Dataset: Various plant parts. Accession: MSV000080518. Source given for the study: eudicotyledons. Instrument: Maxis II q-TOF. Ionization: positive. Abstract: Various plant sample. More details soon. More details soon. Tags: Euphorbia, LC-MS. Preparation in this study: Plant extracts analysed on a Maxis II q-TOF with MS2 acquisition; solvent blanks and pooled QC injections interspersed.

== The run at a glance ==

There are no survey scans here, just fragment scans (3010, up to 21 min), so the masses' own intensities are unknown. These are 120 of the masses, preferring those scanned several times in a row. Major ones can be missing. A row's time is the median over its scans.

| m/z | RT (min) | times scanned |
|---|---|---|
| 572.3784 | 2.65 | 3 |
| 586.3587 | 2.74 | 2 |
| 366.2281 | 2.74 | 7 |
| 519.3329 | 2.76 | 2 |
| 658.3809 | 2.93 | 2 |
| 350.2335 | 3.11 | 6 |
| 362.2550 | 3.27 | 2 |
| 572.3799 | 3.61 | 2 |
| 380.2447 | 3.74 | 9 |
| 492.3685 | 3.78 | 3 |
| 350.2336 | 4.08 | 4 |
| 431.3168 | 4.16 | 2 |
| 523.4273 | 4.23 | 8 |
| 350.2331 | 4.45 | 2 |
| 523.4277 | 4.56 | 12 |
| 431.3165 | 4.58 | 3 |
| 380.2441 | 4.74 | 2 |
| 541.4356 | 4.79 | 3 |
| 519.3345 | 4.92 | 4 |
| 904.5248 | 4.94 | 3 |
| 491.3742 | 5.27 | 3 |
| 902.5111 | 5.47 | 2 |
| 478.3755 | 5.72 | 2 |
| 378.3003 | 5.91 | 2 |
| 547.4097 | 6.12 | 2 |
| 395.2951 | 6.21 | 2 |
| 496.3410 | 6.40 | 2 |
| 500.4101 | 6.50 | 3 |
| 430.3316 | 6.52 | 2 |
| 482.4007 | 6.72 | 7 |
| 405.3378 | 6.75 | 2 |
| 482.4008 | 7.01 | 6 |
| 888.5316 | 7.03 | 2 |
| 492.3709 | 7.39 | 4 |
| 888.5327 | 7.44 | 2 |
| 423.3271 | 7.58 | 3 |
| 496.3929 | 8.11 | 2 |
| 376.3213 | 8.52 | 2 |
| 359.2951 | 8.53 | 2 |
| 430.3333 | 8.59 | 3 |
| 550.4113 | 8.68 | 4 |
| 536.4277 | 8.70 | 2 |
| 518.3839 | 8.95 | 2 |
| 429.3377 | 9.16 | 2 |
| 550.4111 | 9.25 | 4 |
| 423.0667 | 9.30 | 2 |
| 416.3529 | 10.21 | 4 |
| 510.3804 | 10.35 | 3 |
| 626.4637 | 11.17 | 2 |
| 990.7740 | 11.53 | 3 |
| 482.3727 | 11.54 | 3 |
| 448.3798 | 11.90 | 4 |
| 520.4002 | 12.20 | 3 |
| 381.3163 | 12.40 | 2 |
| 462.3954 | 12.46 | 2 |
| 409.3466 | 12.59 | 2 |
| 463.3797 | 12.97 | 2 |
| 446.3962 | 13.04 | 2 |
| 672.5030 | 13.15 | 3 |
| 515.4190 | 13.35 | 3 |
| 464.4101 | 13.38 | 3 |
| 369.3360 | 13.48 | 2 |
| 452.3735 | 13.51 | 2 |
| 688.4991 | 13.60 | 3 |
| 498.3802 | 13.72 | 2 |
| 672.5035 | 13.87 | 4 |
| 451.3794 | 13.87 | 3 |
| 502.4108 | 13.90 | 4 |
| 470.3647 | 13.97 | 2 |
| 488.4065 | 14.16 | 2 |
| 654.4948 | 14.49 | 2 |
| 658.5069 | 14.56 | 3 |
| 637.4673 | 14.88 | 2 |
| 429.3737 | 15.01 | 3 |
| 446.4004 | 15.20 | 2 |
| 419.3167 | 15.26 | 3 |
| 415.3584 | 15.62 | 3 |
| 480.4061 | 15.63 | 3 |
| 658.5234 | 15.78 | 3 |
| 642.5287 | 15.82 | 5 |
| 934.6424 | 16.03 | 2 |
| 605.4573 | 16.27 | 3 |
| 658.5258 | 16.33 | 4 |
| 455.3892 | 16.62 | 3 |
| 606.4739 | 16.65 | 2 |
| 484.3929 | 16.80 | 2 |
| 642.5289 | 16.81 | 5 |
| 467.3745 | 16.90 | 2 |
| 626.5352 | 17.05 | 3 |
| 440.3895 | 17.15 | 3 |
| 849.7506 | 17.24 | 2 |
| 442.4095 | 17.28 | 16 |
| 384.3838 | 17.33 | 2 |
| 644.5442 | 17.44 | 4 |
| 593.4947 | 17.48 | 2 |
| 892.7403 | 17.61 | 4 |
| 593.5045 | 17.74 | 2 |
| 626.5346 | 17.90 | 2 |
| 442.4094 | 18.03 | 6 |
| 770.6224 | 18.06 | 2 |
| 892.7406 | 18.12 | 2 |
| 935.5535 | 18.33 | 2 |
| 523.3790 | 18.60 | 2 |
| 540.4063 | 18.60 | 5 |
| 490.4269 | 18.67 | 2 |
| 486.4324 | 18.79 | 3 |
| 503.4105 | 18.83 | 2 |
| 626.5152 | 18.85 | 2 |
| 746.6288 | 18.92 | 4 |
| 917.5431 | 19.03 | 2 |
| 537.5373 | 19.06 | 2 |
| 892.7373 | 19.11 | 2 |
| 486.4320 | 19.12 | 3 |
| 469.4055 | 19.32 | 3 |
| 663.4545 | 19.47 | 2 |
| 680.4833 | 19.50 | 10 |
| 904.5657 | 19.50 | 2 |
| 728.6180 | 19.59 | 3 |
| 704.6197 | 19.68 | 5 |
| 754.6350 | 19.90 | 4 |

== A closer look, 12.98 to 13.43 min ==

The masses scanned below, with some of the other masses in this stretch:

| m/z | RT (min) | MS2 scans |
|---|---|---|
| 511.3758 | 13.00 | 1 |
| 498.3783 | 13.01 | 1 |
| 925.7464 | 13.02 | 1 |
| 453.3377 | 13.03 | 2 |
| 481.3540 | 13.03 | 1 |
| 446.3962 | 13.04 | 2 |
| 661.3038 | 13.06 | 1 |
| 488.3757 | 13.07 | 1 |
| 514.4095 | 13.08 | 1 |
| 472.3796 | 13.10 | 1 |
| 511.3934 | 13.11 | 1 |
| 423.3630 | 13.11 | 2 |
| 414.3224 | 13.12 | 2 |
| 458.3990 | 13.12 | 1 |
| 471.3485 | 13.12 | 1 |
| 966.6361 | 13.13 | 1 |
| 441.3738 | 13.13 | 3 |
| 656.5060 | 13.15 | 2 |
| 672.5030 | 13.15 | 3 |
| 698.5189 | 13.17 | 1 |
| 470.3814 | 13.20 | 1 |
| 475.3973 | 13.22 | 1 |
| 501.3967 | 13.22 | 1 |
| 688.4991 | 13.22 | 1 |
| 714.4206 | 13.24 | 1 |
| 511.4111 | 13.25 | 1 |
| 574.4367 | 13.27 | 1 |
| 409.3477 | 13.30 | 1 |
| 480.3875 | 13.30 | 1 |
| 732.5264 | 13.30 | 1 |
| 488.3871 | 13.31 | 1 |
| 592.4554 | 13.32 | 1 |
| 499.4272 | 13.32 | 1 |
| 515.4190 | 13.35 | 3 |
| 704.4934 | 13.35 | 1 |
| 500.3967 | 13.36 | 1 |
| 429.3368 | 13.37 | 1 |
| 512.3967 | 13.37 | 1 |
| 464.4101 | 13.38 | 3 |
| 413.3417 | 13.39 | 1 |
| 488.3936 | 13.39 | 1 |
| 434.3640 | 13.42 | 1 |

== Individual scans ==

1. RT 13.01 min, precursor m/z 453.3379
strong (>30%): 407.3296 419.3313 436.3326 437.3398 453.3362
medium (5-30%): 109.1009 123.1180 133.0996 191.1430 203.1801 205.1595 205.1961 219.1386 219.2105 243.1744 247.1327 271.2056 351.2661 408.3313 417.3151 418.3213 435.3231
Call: C30H45O3+; most likely C30H44O3 as [M+H]+. No structure assigned.
Peaks: 453.3362: C30H45O3+ precursor; 436.3326: C30H44O2+•; 418.3213: C30H42O+•; 417.3151: C30H41O+ loss of 2 H2O; 407.3296: C29H43O+ loss of CH2O2; 271.2056: C19H27O+; 247.1327: C15H19O3+; 243.1744: C17H23O+; 219.2105: C16H27+; 219.1386: C14H19O2+; 205.1961: C15H25+; 205.1595: C14H21O+; 203.1801: C15H23+; 191.1430: C13H19O+; 109.1009: C8H13+

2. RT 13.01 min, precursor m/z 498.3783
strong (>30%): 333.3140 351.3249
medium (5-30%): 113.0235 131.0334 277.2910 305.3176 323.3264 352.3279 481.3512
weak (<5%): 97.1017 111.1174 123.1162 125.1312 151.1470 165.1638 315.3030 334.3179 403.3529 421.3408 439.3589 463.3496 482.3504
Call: Mass differences fit NH3 to 481.3512. Formula candidates: C28H52NO6+ 0.84. The first would be C28H48O6 as [M+NH4]+. Assuming C28H52NO6+: assigned ions: 481.3512 C28H49O6+, 351.3249 C23H43O2+, 333.3140 C23H41O+, 131.0334 C5H7O4+, 113.0235 C5H5O3+.

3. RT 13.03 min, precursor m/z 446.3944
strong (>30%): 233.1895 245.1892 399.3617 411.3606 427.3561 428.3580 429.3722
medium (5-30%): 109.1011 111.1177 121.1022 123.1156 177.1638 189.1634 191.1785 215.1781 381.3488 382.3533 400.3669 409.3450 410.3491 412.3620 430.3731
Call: Fragments with one fitting formula: 111.1177 C8H15+, 109.1011 C8H13+.

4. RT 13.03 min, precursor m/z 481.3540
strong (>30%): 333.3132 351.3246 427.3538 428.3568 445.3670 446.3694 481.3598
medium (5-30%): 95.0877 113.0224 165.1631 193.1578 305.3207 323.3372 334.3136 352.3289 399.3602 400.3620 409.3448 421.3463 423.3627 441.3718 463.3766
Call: Mass differences fit C6H8O6 to 305.3207. Fragments with one fitting formula: 165.1631 C12H21+.

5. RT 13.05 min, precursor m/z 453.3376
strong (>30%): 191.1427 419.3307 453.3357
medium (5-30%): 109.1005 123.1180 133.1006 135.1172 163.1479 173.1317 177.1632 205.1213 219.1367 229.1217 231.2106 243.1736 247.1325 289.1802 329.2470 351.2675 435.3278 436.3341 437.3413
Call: Ion formula probably C30H45O3+.
Peaks: 453.3357: C30H45O3+ precursor; 436.3341: C30H44O2+•; 435.3278: C30H43O2+ loss of H2O; 351.2675: C25H35O+; 329.2470: C22H33O2+; 289.1802: C18H25O3+; 247.1325: C15H19O3+; 243.1736: C17H23O+; 231.2106: C17H27+; 229.1217: C15H17O2+; 205.1213: C13H17O2+; 191.1427: C13H19O+; 177.1632: C13H21+; 173.1317: C13H17+; 109.1005: C8H13+

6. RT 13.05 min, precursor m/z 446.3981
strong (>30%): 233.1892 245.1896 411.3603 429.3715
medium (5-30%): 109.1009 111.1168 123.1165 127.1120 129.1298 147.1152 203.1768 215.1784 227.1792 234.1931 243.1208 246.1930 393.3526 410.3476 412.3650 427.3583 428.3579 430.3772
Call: C29H52NO2+; most likely C29H48O2 as [M+NH4]+. No structure assigned. Class: Steroids and steroid derivatives.
Peaks: 429.3715: C29H49O2+ loss of NH3; 411.3603: C29H47O+ loss of H2O + NH3; 393.3526: C29H45+ loss of 2 H2O + NH3; 245.1896: C17H25O+; 233.1892: C16H25O+; 227.1792: C17H23+; 215.1784: C16H23+; 127.1120: C8H15O+; 111.1168: C8H15+; 109.1009: C8H13+

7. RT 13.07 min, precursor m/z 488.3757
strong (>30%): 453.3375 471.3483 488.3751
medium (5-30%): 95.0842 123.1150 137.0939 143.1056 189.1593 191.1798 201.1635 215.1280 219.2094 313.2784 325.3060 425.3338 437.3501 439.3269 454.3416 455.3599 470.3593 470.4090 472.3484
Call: Ion formula probably C30H50NO4+.
Peaks: 488.3751: C30H50NO4+ precursor; 471.3483: C30H47O4+ loss of NH3; 453.3375: C30H45O3+ loss of H2O + NH3; 437.3501: C26H47NO4+•; 215.1280: C11H19O4+; 201.1635: C15H21+; 191.1798: C14H23+

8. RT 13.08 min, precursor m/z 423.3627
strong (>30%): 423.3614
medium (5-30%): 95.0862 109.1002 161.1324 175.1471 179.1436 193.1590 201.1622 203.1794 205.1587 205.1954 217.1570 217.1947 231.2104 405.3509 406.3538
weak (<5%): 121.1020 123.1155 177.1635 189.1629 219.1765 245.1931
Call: Composition C30H47O+; not identified further.
Peaks: 423.3614: C30H47O+ precursor; 405.3509: C30H45+ loss of H2O; 231.2104: C17H27+; 217.1947: C16H25+; 205.1954: C15H25+; 205.1587: C14H21O+; 203.1794: C15H23+; 193.1590: C13H21O+; 189.1629: C14H21+; 179.1436: C12H19O+; 177.1635: C13H21+; 109.1002: C8H13+; 95.0862: C7H11+

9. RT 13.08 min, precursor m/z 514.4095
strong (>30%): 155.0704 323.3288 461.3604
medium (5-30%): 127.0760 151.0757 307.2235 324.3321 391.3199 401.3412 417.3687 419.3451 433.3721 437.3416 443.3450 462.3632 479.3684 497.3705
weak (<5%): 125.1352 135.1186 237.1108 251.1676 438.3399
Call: Fragments with one fitting formula: 155.0704 C8H11O3+, 127.0760 C7H11O2+.

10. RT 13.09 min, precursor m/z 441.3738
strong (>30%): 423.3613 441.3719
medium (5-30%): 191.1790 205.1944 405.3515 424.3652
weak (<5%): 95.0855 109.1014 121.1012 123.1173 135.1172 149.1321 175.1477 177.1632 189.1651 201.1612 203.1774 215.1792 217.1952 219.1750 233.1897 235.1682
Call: Composition C30H49O2+; not identified further. Class: Prenol lipids.
Peaks: 441.3719: C30H49O2+ precursor; 423.3613: C30H47O+ loss of H2O; 405.3515: C30H45+ loss of 2 H2O; 235.1682: C15H23O2+; 233.1897: C16H25O+; 219.1750: C15H23O+; 217.1952: C16H25+; 215.1792: C16H23+; 205.1944: C15H25+; 191.1790: C14H23+; 177.1632: C13H21+; 109.1014: C8H13+; 95.0855: C7H11+

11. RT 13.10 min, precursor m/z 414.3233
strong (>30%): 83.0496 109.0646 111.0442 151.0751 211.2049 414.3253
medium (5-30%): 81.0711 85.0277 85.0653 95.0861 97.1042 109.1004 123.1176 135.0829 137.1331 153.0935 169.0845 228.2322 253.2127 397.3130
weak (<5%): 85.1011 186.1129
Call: Composition C23H44NO5+; not identified further.
Peaks: 414.3253: C23H44NO5+ precursor; 228.2322: C14H30NO+; 211.2049: C14H27O+; 186.1129: C9H16NO3+; 151.0751: C9H11O2+; 137.1331: C10H17+; 111.0442: C6H7O2+; 109.1004: C8H13+; 109.0646: C7H9O+; 95.0861: C7H11+; 85.1011: C6H13+; 85.0653: C5H9O+; 85.0277: C4H5O2+; 83.0496: C5H7O+

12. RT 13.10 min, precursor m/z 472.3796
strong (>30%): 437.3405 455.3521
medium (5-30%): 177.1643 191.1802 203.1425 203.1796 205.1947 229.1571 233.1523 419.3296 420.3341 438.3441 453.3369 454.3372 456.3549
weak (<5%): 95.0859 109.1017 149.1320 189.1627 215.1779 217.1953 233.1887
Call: Composition C30H50NO3+; not identified further.
Peaks: 455.3521: C30H47O3+ loss of NH3; 437.3405: C30H45O2+ loss of H2O + NH3; 419.3296: C30H43O+ loss of 2 H2O + NH3; 233.1887: C16H25O+; 233.1523: C15H21O2+; 217.1953: C16H25+; 205.1947: C15H25+; 203.1796: C15H23+; 203.1425: C14H19O+; 191.1802: C14H23+; 189.1627: C14H21+; 177.1643: C13H21+; 109.1017: C8H13+

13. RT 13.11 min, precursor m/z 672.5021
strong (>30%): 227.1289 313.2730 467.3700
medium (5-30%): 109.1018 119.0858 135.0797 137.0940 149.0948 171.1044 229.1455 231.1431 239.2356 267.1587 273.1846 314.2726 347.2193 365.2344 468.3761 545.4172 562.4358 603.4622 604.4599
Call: Fragments with one fitting formula: 119.0858 C9H11+, 109.1018 C8H13+.

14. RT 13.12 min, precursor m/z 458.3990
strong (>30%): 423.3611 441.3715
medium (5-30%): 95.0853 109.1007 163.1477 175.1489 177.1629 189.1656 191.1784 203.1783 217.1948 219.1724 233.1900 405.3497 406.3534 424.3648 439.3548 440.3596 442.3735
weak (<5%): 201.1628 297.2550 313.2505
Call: Composition C30H52NO2+; not identified further.
Peaks: 441.3715: C30H49O2+ loss of NH3; 423.3611: C30H47O+ loss of H2O + NH3; 405.3497: C30H45+ loss of 2 H2O + NH3; 233.1900: C16H25O+; 217.1948: C16H25+; 203.1783: C15H23+; 201.1628: C15H21+; 191.1784: C14H23+; 177.1629: C13H21+; 109.1007: C8H13+; 95.0853: C7H11+

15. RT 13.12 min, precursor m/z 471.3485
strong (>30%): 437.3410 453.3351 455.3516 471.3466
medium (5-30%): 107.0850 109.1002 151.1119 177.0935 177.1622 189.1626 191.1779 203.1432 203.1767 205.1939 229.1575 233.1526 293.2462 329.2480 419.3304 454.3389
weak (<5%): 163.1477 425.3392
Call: Composition C30H47O4+; not identified further.

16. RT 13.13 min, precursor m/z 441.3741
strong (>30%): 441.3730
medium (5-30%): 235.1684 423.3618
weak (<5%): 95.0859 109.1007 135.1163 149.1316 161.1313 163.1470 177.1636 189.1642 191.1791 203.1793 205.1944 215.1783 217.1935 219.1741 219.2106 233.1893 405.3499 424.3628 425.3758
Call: Composition C30H49O2+; not identified further.
Peaks: 441.3730: C30H49O2+ precursor; 423.3618: C30H47O+ loss of H2O; 405.3499: C30H45+ loss of 2 H2O; 235.1684: C15H23O2+; 233.1893: C16H25O+; 219.2106: C16H27+; 219.1741: C15H23O+; 215.1783: C16H23+; 205.1944: C15H25+; 203.1793: C15H23+; 191.1791: C14H23+; 189.1642: C14H21+; 177.1636: C13H21+; 109.1007: C8H13+; 95.0859: C7H11+

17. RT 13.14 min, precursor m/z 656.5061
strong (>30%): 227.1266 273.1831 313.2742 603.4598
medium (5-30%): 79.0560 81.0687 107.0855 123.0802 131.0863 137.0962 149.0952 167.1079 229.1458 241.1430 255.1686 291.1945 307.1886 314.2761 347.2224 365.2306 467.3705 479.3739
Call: Tentatively CCCCCC(O)C=CC1C(O)CC(O)C1CC=CCC(=O)OC(CO)COC(=O)CCCCCCCCCCCCC(C)C or a related isomer (C37H66O8, [M+NH4]+).
Peaks: 603.4598: C37H63O6+ loss of 2 H2O + NH3; 479.3739: C29H51O5+; 467.3705: C28H51O5+; 347.2224: C21H31O4+; 313.2742: C19H37O3+; 307.1886: C18H27O4+; 291.1945: C18H27O3+; 241.1430: C13H21O4+; 229.1458: C15H19NO+•; 227.1266: C12H19O4+; 149.0952: C10H13O+; 137.0962: C9H13O+; 131.0863: C10H11+; 123.0802: C8H11O+; 107.0855: C8H11+

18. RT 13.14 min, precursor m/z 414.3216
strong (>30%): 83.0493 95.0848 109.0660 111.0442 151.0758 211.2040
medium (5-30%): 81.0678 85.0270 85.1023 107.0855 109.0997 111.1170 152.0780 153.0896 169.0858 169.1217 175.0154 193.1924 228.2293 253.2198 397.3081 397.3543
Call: Fragments with one fitting formula: 151.0758 C9H11O2+, 111.1170 C8H15+, 111.0442 C6H7O2+, 107.0855 C8H11+, 95.0848 C7H11+, 83.0493 C5H7O+.

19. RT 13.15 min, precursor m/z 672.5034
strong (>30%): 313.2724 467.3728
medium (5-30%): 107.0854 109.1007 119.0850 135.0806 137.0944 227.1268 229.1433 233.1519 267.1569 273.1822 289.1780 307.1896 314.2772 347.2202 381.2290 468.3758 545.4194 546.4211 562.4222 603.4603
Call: Fragments with one fitting formula: 135.0806 C9H11O+, 119.0850 C9H11+, 109.1007 C8H13+, 107.0854 C8H11+.

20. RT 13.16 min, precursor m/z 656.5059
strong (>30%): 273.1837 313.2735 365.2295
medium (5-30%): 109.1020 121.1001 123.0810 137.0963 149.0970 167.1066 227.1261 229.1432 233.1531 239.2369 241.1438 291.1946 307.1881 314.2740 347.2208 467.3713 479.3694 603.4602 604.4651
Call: Tentatively CCCCCC(O)C=CC1C(O)CC(O)C1CC=CCC(=O)OC(CO)COC(=O)CCCCCCCCCCCCC(C)C or a related isomer (C37H66O8, [M+NH4]+).
Peaks: 603.4602: C37H63O6+ loss of 2 H2O + NH3; 467.3713: C28H51O5+; 347.2208: C21H31O4+; 313.2735: C19H37O3+; 291.1946: C18H27O3+; 273.1837: C18H25O2+; 241.1438: C13H21O4+; 239.2369: C16H31O+; 233.1531: C15H21O2+; 229.1432: C12H21O4+; 167.1066: C10H15O2+; 149.0970: C10H13O+; 137.0963: C9H13O+; 123.0810: C8H11O+; 109.1020: C8H13+

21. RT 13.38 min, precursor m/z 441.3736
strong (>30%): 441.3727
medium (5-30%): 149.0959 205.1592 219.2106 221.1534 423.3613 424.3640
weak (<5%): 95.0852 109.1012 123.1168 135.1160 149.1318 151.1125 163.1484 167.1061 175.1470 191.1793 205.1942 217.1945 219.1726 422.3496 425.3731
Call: Composition C30H49O2+; not identified further.
Peaks: 441.3727: C30H49O2+ precursor; 423.3613: C30H47O+ loss of H2O; 221.1534: C14H21O2+; 219.2106: C16H27+; 217.1945: C16H25+; 205.1942: C15H25+; 205.1592: C14H21O+; 191.1793: C14H23+; 167.1061: C10H15O2+; 151.1125: C10H15O+; 149.0959: C10H13O+; 109.1012: C8H13+; 95.0852: C7H11+

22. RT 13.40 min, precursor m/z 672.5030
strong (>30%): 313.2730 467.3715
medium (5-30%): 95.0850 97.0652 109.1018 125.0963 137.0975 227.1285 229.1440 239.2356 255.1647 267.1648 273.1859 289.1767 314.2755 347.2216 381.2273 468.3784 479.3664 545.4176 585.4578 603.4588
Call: Fragments with one fitting formula: 125.0963 C8H13O+, 109.1018 C8H13+, 97.0652 C6H9O+, 95.0850 C7H11+.

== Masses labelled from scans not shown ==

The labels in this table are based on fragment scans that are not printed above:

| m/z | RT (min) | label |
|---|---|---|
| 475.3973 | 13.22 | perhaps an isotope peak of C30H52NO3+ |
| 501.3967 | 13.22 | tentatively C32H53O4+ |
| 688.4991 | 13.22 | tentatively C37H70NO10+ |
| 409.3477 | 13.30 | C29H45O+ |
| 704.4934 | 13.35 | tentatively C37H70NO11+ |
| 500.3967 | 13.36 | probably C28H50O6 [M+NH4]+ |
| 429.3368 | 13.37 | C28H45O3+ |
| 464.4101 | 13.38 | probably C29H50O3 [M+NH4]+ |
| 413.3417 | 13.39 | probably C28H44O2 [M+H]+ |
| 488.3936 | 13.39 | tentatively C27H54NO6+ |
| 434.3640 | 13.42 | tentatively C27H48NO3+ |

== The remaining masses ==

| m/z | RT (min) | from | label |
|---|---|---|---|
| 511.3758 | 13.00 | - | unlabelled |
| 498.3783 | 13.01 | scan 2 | unlabelled |
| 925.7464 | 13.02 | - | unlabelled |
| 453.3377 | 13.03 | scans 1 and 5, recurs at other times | probably C30H44O3 [M+H]+ (perhaps background, or a peak's tail) |
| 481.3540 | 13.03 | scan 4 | unlabelled |
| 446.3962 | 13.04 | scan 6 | probably C29H48O2 [M+NH4]+ |
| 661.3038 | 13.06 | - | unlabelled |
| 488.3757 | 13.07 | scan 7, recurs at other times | tentatively C30H50NO4+ (perhaps background, or a peak's tail) |
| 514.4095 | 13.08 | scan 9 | unlabelled |
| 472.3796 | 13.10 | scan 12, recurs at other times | C30H50NO3+ (perhaps background, or a peak's tail) |
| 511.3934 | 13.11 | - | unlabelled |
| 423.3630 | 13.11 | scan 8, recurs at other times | C30H47O+ (perhaps background, or a peak's tail) |
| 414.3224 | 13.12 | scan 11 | C23H44NO5+ |
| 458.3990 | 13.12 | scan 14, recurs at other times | C30H52NO2+ (perhaps background, or a peak's tail) |
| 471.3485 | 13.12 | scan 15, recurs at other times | probably C30H47O4+ (perhaps background, or a peak's tail) |
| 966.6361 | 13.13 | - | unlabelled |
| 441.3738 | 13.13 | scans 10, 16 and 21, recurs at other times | C30H49O2+ (perhaps background, or a peak's tail) |
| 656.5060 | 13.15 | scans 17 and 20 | tentatively CCCCCC(O)C=CC1C(O)CC(O)C1CC=CCC(=O)OC(CO)COC(=O)CCCCCCCCCCCCC(C)C or an isomer, C37H66O8 [M+NH4]+ |
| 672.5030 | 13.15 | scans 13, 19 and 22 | unlabelled |
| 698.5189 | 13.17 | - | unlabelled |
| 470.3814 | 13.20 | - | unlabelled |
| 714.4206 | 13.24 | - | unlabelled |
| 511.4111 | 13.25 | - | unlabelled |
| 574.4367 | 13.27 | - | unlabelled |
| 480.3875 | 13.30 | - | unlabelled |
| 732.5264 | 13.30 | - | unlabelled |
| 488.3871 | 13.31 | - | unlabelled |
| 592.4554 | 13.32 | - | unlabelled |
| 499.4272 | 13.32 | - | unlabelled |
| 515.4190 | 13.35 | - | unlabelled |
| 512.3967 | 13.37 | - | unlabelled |